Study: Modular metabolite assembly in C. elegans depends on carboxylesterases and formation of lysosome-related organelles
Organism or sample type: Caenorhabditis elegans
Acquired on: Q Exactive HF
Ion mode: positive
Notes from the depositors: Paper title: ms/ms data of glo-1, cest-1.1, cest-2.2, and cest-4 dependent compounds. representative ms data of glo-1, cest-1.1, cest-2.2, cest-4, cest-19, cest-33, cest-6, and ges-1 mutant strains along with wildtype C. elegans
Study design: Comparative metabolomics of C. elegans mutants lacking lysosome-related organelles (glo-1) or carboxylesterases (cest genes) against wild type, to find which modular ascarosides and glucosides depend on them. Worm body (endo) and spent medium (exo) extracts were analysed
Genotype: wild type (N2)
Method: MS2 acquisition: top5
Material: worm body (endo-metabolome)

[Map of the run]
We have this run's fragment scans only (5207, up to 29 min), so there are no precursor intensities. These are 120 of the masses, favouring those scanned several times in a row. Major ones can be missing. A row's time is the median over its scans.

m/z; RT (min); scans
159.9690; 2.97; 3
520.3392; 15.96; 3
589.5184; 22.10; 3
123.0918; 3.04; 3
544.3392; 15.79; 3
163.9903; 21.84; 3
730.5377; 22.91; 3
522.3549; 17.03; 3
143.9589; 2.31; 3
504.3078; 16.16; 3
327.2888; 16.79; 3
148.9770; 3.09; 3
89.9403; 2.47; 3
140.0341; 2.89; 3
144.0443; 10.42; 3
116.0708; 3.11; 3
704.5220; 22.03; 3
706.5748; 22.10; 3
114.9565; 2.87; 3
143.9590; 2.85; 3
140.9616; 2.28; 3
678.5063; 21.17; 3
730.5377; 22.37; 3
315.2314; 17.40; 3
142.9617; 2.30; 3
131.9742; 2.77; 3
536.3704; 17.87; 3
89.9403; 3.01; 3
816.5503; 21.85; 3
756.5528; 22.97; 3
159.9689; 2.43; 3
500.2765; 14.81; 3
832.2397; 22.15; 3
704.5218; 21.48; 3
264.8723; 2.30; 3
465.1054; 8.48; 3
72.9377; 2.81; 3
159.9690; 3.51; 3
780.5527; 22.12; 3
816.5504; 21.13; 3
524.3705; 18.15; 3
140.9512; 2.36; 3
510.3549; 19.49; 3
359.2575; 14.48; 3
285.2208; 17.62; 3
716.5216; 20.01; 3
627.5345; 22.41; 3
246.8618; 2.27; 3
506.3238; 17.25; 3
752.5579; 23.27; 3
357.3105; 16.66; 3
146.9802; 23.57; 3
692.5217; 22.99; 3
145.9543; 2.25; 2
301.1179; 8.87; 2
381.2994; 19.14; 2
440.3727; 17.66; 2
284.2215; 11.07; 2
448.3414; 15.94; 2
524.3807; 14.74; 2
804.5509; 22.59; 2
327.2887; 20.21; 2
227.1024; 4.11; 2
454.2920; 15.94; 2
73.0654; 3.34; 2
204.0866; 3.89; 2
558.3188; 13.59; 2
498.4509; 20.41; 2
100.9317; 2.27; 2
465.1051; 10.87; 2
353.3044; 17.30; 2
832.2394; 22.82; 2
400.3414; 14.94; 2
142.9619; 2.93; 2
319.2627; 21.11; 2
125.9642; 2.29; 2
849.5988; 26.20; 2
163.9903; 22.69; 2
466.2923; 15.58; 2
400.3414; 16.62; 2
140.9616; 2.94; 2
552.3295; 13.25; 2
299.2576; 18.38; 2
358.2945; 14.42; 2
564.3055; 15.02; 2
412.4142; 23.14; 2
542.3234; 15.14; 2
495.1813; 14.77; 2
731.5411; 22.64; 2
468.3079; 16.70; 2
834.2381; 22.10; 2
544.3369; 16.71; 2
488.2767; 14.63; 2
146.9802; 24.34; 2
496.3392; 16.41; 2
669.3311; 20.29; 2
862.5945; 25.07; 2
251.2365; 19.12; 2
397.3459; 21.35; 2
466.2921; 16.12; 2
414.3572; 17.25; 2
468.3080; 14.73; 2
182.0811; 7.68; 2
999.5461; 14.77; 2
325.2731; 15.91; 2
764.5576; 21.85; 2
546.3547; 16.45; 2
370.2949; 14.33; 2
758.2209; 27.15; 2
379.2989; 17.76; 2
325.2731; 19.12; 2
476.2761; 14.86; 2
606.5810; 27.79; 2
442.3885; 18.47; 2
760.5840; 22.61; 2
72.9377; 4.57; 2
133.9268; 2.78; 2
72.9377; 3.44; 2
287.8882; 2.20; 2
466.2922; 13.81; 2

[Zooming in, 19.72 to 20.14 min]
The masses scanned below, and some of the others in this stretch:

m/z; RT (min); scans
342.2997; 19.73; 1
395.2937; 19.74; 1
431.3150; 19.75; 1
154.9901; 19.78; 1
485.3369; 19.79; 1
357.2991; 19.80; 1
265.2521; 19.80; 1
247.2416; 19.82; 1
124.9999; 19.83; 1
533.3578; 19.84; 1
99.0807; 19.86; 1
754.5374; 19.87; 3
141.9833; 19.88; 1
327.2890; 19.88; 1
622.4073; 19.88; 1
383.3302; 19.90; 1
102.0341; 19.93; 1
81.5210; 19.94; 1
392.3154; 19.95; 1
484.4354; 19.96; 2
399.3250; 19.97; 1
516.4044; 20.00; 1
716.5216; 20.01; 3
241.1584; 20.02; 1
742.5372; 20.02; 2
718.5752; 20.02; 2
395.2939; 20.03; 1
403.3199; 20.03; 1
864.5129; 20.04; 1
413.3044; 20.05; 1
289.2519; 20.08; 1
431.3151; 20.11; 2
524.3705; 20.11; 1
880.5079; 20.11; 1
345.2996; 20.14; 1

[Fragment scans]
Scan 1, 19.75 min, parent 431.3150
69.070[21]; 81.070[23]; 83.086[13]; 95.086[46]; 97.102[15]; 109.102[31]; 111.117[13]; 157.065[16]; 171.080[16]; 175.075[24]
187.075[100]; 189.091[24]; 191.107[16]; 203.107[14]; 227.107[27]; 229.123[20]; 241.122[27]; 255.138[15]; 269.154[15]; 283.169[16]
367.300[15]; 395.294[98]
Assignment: Ion C27H43O4+, likely [M+H]+ of C27H42O4; structure open.
Annotated peaks:
69.070: C5H9+
81.070: C6H9+
83.086: C6H11+
95.086: C7H11+
97.102: C7H13+
109.102: C8H13+
111.117: C8H15+
157.065: C11H9O+
171.080: C12H11O+
175.075: C11H11O2+
187.075: C12H11O2+
189.091: C12H13O2+
191.107: C12H15O2+
203.107: C13H15O2+
227.107: C15H15O2+
229.123: C15H17O2+
367.300: C26H39O+

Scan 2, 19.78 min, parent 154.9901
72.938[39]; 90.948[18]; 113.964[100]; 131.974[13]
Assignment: Reads as inorganic or metal-containing ion.

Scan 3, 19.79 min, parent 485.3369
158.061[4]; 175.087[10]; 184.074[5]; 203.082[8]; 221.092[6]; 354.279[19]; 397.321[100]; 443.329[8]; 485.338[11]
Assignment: Tentative composition C29H45N2O4+.

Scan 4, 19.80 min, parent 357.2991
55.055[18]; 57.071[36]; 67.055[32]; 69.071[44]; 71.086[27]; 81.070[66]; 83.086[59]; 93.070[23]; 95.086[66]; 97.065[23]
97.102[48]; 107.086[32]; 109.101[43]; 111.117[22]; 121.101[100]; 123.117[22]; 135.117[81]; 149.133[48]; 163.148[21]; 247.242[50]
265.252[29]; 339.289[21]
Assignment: Tentatively the lipid MG 18:1 (C21H40O4, [M+H]+).
Annotated peaks:
55.055: C4H7+
57.071: C4H9+
67.055: C5H7+
69.071: C5H9+
71.086: C5H11+
81.070: C6H9+
83.086: C6H11+
93.070: C7H9+
95.086: C7H11+
97.065: C6H9O+
97.102: C7H13+
107.086: C8H11+
109.101: C8H13+
111.117: C8H15+
121.101: C9H13+
123.117: C9H15+
135.117: C10H15+
149.133: C11H17+
163.148: C12H19+

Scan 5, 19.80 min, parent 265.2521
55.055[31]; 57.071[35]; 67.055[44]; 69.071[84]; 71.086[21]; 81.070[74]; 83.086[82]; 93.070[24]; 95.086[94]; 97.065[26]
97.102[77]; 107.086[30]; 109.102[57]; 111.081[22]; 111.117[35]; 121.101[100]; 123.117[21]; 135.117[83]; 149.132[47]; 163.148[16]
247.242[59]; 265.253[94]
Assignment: Composition C18H33O+; not identified further.
Annotated peaks:
55.055: C4H7+
57.071: C4H9+
67.055: C5H7+
69.071: C5H9+
71.086: C5H11+
81.070: C6H9+
83.086: C6H11+
93.070: C7H9+
95.086: C7H11+
97.065: C6H9O+
97.102: C7H13+
107.086: C8H11+
109.102: C8H13+
111.081: C7H11O+
111.117: C8H15+
121.101: C9H13+
123.117: C9H15+
135.117: C10H15+
149.132: C11H17+
163.148: C12H19+
265.253: C18H33O+ (precursor)

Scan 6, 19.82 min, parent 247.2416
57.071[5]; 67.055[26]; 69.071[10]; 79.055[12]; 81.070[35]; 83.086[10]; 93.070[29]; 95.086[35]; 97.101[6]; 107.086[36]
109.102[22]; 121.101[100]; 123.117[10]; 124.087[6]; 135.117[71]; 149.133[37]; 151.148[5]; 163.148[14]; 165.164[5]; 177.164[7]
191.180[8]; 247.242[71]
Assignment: Composition C18H31+; not identified further.
Annotated peaks:
57.071: C4H9+
67.055: C5H7+
69.071: C5H9+
79.055: C6H7+
81.070: C6H9+
83.086: C6H11+
93.070: C7H9+
95.086: C7H11+
97.101: C7H13+
107.086: C8H11+
109.102: C8H13+
121.101: C9H13+
123.117: C9H15+
135.117: C10H15+
149.133: C11H17+
151.148: C11H19+
163.148: C12H19+
165.164: C12H21+
177.164: C13H21+
191.180: C14H23+
247.242: C18H31+ (precursor)

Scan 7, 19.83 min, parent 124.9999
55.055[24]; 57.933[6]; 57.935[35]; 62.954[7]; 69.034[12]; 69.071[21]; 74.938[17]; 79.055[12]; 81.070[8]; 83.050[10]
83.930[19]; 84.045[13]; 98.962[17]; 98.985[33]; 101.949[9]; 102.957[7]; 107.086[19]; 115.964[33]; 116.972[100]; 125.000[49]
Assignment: Composition C2H6O4P+; not identified further. Possibly formed in the source. Much of the strong signal is not assigned to this ion.

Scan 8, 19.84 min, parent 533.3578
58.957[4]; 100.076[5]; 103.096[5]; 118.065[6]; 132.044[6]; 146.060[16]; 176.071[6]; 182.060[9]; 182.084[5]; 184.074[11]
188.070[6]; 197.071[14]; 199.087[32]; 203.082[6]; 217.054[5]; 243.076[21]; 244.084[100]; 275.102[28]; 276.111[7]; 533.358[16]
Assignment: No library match. Formula: undetermined. By mass alone: 146.060 C9H8NO+, 118.065 C8H8N+, 100.076 C5H10NO+.

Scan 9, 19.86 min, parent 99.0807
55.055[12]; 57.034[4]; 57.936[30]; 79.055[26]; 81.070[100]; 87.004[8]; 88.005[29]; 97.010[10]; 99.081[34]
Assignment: Ion C6H11O+, likely [M+H]+ of C6H10O; structure open.
Annotated peaks:
55.055: C4H7+
57.034: C3H5O+
81.070: C6H9+
99.081: C6H11O+ (precursor)
Chance of each structure for C6H10O [M+H]+:
Cyclohexanone, O=C1CCCCC1 10%
other 90%

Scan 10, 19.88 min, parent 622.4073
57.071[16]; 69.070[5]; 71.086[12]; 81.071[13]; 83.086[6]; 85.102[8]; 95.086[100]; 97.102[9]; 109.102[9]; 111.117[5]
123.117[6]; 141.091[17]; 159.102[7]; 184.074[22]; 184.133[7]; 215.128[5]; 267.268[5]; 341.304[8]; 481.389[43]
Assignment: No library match. Formula: undetermined. Precursor loses C2H8NO4P to 481.389. By mass alone: 159.102 C8H15O3+, 141.091 C8H13O2+, 123.117 C9H15+, 111.117 C8H15+, 109.102 C8H13+, 97.102 C7H13+, 95.086 C7H11+, 85.102 C6H13+, 83.086 C6H11+, 81.071 C6H9+, 71.086 C5H11+.

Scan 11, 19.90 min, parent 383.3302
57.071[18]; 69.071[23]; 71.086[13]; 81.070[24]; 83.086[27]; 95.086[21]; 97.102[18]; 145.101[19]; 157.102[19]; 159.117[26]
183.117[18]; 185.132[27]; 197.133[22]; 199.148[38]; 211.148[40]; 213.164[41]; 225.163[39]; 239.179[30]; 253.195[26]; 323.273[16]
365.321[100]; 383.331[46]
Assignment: Composition C27H43O+; not identified further. Likely class: Steroids and steroid derivatives.
Annotated peaks:
57.071: C4H9+
69.071: C5H9+
71.086: C5H11+
81.070: C6H9+
83.086: C6H11+
95.086: C7H11+
97.102: C7H13+
145.101: C11H13+
157.102: C12H13+
159.117: C12H15+
183.117: C14H15+
185.132: C14H17+
197.133: C15H17+
199.148: C15H19+
211.148: C16H19+
213.164: C16H21+
253.195: C19H25+
365.321: C27H41+
383.331: C27H43O+ (precursor)
Chance of each structure:
CC(C)CCCC(C)C1CC=C2C3=C(CCC21C)C1(C)CCC(O)CC1=CC3 as [M+H]+ 8%
CC(C)CCCC(C)C1CCC2C3C(O)C=C4CC(O)CCC4(C)C3CC(O)C12C as [M+H-2H2O]+ 6%
other 86%

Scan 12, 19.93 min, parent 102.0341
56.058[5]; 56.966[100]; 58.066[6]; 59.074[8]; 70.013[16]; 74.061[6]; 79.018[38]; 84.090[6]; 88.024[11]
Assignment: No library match. Formula: undetermined.

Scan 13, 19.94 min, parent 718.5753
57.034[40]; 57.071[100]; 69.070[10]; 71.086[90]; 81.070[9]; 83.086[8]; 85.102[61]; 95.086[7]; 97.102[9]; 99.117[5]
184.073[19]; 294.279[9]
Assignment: Ion C40H81NO7P+, likely [M+H]+ of C40H80NO7P; structure open.
Annotated peaks:
57.034: C3H5O+
57.071: C4H9+
69.070: C5H9+
71.086: C5H11+
81.070: C6H9+
83.086: C6H11+
85.102: C6H13+
95.086: C7H11+
97.102: C7H13+
99.117: C7H15+
184.073: C5H15NO4P+
294.279: C19H36NO+

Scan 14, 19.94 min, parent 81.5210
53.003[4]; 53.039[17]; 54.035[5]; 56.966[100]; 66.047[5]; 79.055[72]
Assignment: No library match. Formula: undetermined.

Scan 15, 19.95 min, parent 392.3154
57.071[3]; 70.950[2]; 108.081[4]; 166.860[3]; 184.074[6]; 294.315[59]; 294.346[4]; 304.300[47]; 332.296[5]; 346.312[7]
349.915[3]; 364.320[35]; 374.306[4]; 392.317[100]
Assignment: Tentative composition C24H42NO3+.

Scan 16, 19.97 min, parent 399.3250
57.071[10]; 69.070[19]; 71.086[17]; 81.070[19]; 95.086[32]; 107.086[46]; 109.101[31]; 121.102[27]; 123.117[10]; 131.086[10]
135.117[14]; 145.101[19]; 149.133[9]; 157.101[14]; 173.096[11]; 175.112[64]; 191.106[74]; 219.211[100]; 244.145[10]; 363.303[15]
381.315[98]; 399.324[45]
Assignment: Composition C27H43O2+; not identified further.
Annotated peaks:
57.071: C4H9+
69.070: C5H9+
71.086: C5H11+
81.070: C6H9+
95.086: C7H11+
107.086: C8H11+
109.101: C8H13+
121.102: C9H13+
123.117: C9H15+
131.086: C10H11+
135.117: C10H15+
145.101: C11H13+
149.133: C11H17+
157.101: C12H13+
173.096: C12H13O+
175.112: C12H15O+
219.211: C16H27+
399.324: C27H43O2+ (precursor)
Chance of each structure:
CC(C)CCCC(C)C1CCC2C3=C(CCC21C)C1(C)CCC(O)CC1=CC3=O as [M+H]+ 23%
CC(C)CCCC(C)C1CCC2C3=C(CCC21C)C1(C)CCC(O)CC1(O)C(O)C3O as [M+H-2H2O]+ 12%
CC1=C(C=CC2=CCCC3(C)C2CCC3C(C)CCCC(C)C)CC(O)CC1=O as [M+H]+ 9%
other 56%

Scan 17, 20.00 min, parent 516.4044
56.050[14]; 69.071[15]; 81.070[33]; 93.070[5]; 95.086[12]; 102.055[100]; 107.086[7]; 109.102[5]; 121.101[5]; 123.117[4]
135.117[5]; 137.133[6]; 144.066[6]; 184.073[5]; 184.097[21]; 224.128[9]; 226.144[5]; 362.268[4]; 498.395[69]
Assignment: Composition C32H54NO4+; not identified further.
Annotated peaks:
56.050: C3H6N+
69.071: C5H9+
81.070: C6H9+
93.070: C7H9+
95.086: C7H11+
102.055: C4H8NO2+
107.086: C8H11+
109.102: C8H13+
121.101: C9H13+
123.117: C9H15+
135.117: C10H15+
137.133: C10H17+
144.066: C6H10NO3+
184.097: C9H14NO3+
226.144: C12H20NO3+
498.395: C32H52NO3+

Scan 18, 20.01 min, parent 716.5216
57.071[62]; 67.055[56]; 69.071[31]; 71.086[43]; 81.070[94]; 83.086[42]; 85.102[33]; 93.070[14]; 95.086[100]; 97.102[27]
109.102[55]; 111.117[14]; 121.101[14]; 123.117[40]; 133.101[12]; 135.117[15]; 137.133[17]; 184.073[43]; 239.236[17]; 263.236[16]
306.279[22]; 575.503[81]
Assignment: Composition C39H75NO8P+; not identified further.
Annotated peaks:
57.071: C4H9+
67.055: C5H7+
69.071: C5H9+
71.086: C5H11+
81.070: C6H9+
83.086: C6H11+
85.102: C6H13+
93.070: C7H9+
95.086: C7H11+
97.102: C7H13+
109.102: C8H13+
111.117: C8H15+
121.101: C9H13+
123.117: C9H15+
133.101: C10H13+
135.117: C10H15+
137.133: C10H17+
184.073: C5H15NO4P+

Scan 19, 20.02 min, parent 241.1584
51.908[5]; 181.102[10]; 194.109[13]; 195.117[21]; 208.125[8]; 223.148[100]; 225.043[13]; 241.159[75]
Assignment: Composition C17H21O+; not identified further.
Annotated peaks:
181.102: C14H13+
194.109: C15H14+•
195.117: C15H15+
223.148: C17H19+
241.159: C17H21O+ (precursor)

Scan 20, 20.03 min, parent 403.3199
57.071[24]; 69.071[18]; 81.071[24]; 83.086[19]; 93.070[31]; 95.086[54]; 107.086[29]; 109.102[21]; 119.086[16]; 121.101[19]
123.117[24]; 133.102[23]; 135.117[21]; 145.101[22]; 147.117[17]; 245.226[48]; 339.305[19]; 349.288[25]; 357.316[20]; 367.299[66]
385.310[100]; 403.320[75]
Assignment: Composition C26H43O3+; not identified further.
Annotated peaks:
57.071: C4H9+
69.071: C5H9+
81.071: C6H9+
83.086: C6H11+
93.070: C7H9+
95.086: C7H11+
107.086: C8H11+
109.102: C8H13+
119.086: C9H11+
121.101: C9H13+
123.117: C9H15+
133.102: C10H13+
135.117: C10H15+
145.101: C11H13+
147.117: C11H15+
339.305: C25H39+
357.316: C25H41O+
403.320: C26H43O3+ (precursor)

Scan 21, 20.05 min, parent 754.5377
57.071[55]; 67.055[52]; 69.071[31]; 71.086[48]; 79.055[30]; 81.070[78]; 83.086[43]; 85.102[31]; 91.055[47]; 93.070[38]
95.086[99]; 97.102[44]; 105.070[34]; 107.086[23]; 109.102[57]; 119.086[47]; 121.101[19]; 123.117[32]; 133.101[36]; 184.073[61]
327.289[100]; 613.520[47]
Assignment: Composition C42H77NO8P+; not identified further.
Annotated peaks:
57.071: C4H9+
67.055: C5H7+
69.071: C5H9+
71.086: C5H11+
79.055: C6H7+
81.070: C6H9+
83.086: C6H11+
85.102: C6H13+
91.055: C7H7+
93.070: C7H9+
95.086: C7H11+
97.102: C7H13+
105.070: C8H9+
107.086: C8H11+
109.102: C8H13+
119.086: C9H11+
121.101: C9H13+
123.117: C9H15+
133.101: C10H13+
184.073: C5H15NO4P+
613.520: C40H69O4+

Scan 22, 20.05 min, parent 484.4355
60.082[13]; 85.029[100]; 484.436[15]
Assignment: Fragments are those of a acylcarnitine. Mass fits CAR 22:0, C29H57NO4, as [M+H]+.
Annotated peaks:
60.082: C3H10N+
85.029: C4H5O2+
484.436: C29H58NO4+ (precursor)

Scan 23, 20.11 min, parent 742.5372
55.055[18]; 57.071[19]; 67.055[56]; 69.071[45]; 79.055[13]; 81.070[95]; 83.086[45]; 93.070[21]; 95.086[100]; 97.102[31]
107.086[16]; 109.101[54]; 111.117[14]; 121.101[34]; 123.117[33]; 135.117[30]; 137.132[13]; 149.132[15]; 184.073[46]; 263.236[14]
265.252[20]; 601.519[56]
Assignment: Composition C41H77NO8P+; not identified further.
Annotated peaks:
55.055: C4H7+
57.071: C4H9+
67.055: C5H7+
69.071: C5H9+
79.055: C6H7+
81.070: C6H9+
83.086: C6H11+
93.070: C7H9+
95.086: C7H11+
97.102: C7H13+
107.086: C8H11+
109.101: C8H13+
111.117: C8H15+
121.101: C9H13+
123.117: C9H15+
135.117: C10H15+
137.132: C10H17+
149.132: C11H17+
184.073: C5H15NO4P+

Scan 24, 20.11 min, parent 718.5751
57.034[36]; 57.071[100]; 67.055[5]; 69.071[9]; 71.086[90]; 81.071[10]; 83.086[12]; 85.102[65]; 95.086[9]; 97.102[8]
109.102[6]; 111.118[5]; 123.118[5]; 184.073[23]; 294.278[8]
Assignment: Ion C40H81NO7P+, likely [M+H]+ of C40H80NO7P; structure open.
Annotated peaks:
57.034: C3H5O+
57.071: C4H9+
67.055: C5H7+
69.071: C5H9+
71.086: C5H11+
81.071: C6H9+
83.086: C6H11+
85.102: C6H13+
95.086: C7H11+
97.102: C7H13+
109.102: C8H13+
111.118: C8H15+
123.118: C9H15+
184.073: C5H15NO4P+

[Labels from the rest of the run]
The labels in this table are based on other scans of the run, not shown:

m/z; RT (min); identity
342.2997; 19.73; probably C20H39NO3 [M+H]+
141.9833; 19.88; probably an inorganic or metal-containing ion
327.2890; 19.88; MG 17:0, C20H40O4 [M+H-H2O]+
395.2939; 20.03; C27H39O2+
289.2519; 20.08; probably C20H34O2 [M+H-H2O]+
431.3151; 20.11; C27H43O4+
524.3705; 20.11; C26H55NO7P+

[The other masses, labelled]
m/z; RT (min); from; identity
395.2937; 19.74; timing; probably [M+H-2H2O]+ of the molecule that gives 431.3150 (C27H42O4)
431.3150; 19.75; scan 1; probably C27H42O4 [M+H]+
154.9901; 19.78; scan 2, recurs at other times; probably an inorganic or metal-containing ion (perhaps background, or a peak's tail)
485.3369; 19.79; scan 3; tentatively C29H45N2O4+
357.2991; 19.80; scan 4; tentatively MG 18:1, C21H40O4 [M+H]+
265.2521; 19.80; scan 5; C18H33O+
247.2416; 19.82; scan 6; C18H31+
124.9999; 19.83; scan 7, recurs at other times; probably C2H6O4P+ (the spectrum may be mixed) (perhaps background, or a peak's tail)
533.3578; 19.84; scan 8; not assigned
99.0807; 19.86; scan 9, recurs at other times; probably C6H10O [M+H]+ (perhaps background, or a peak's tail)
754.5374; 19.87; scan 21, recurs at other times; C42H77NO8P+ (perhaps background, or a peak's tail)
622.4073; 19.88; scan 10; not assigned
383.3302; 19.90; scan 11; C27H43O+
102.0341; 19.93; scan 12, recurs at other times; not assigned (perhaps background, or a peak's tail)
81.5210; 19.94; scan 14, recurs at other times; not assigned (perhaps background, or a peak's tail)
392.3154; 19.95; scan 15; tentatively C24H42NO3+
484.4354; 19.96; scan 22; CAR 22:0, C29H57NO4 [M+H]+
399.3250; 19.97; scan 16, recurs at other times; C27H43O2+ (perhaps background, or a peak's tail)
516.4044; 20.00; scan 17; C32H54NO4+
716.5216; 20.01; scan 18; C39H75NO8P+
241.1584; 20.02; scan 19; C17H21O+
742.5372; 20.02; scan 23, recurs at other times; C41H77NO8P+ (perhaps background, or a peak's tail)
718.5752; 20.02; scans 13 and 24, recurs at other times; probably C40H80NO7P [M+H]+ (perhaps background, or a peak's tail)
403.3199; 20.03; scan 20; C26H43O3+
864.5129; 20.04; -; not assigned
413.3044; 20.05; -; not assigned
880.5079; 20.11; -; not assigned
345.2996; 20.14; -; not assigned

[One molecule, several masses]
- At 19.75 min, 2 masses probably come from one molecule, C27H42O4: 431.3150 [M+H]+ and 395.2937 [M+H-2H2O]+.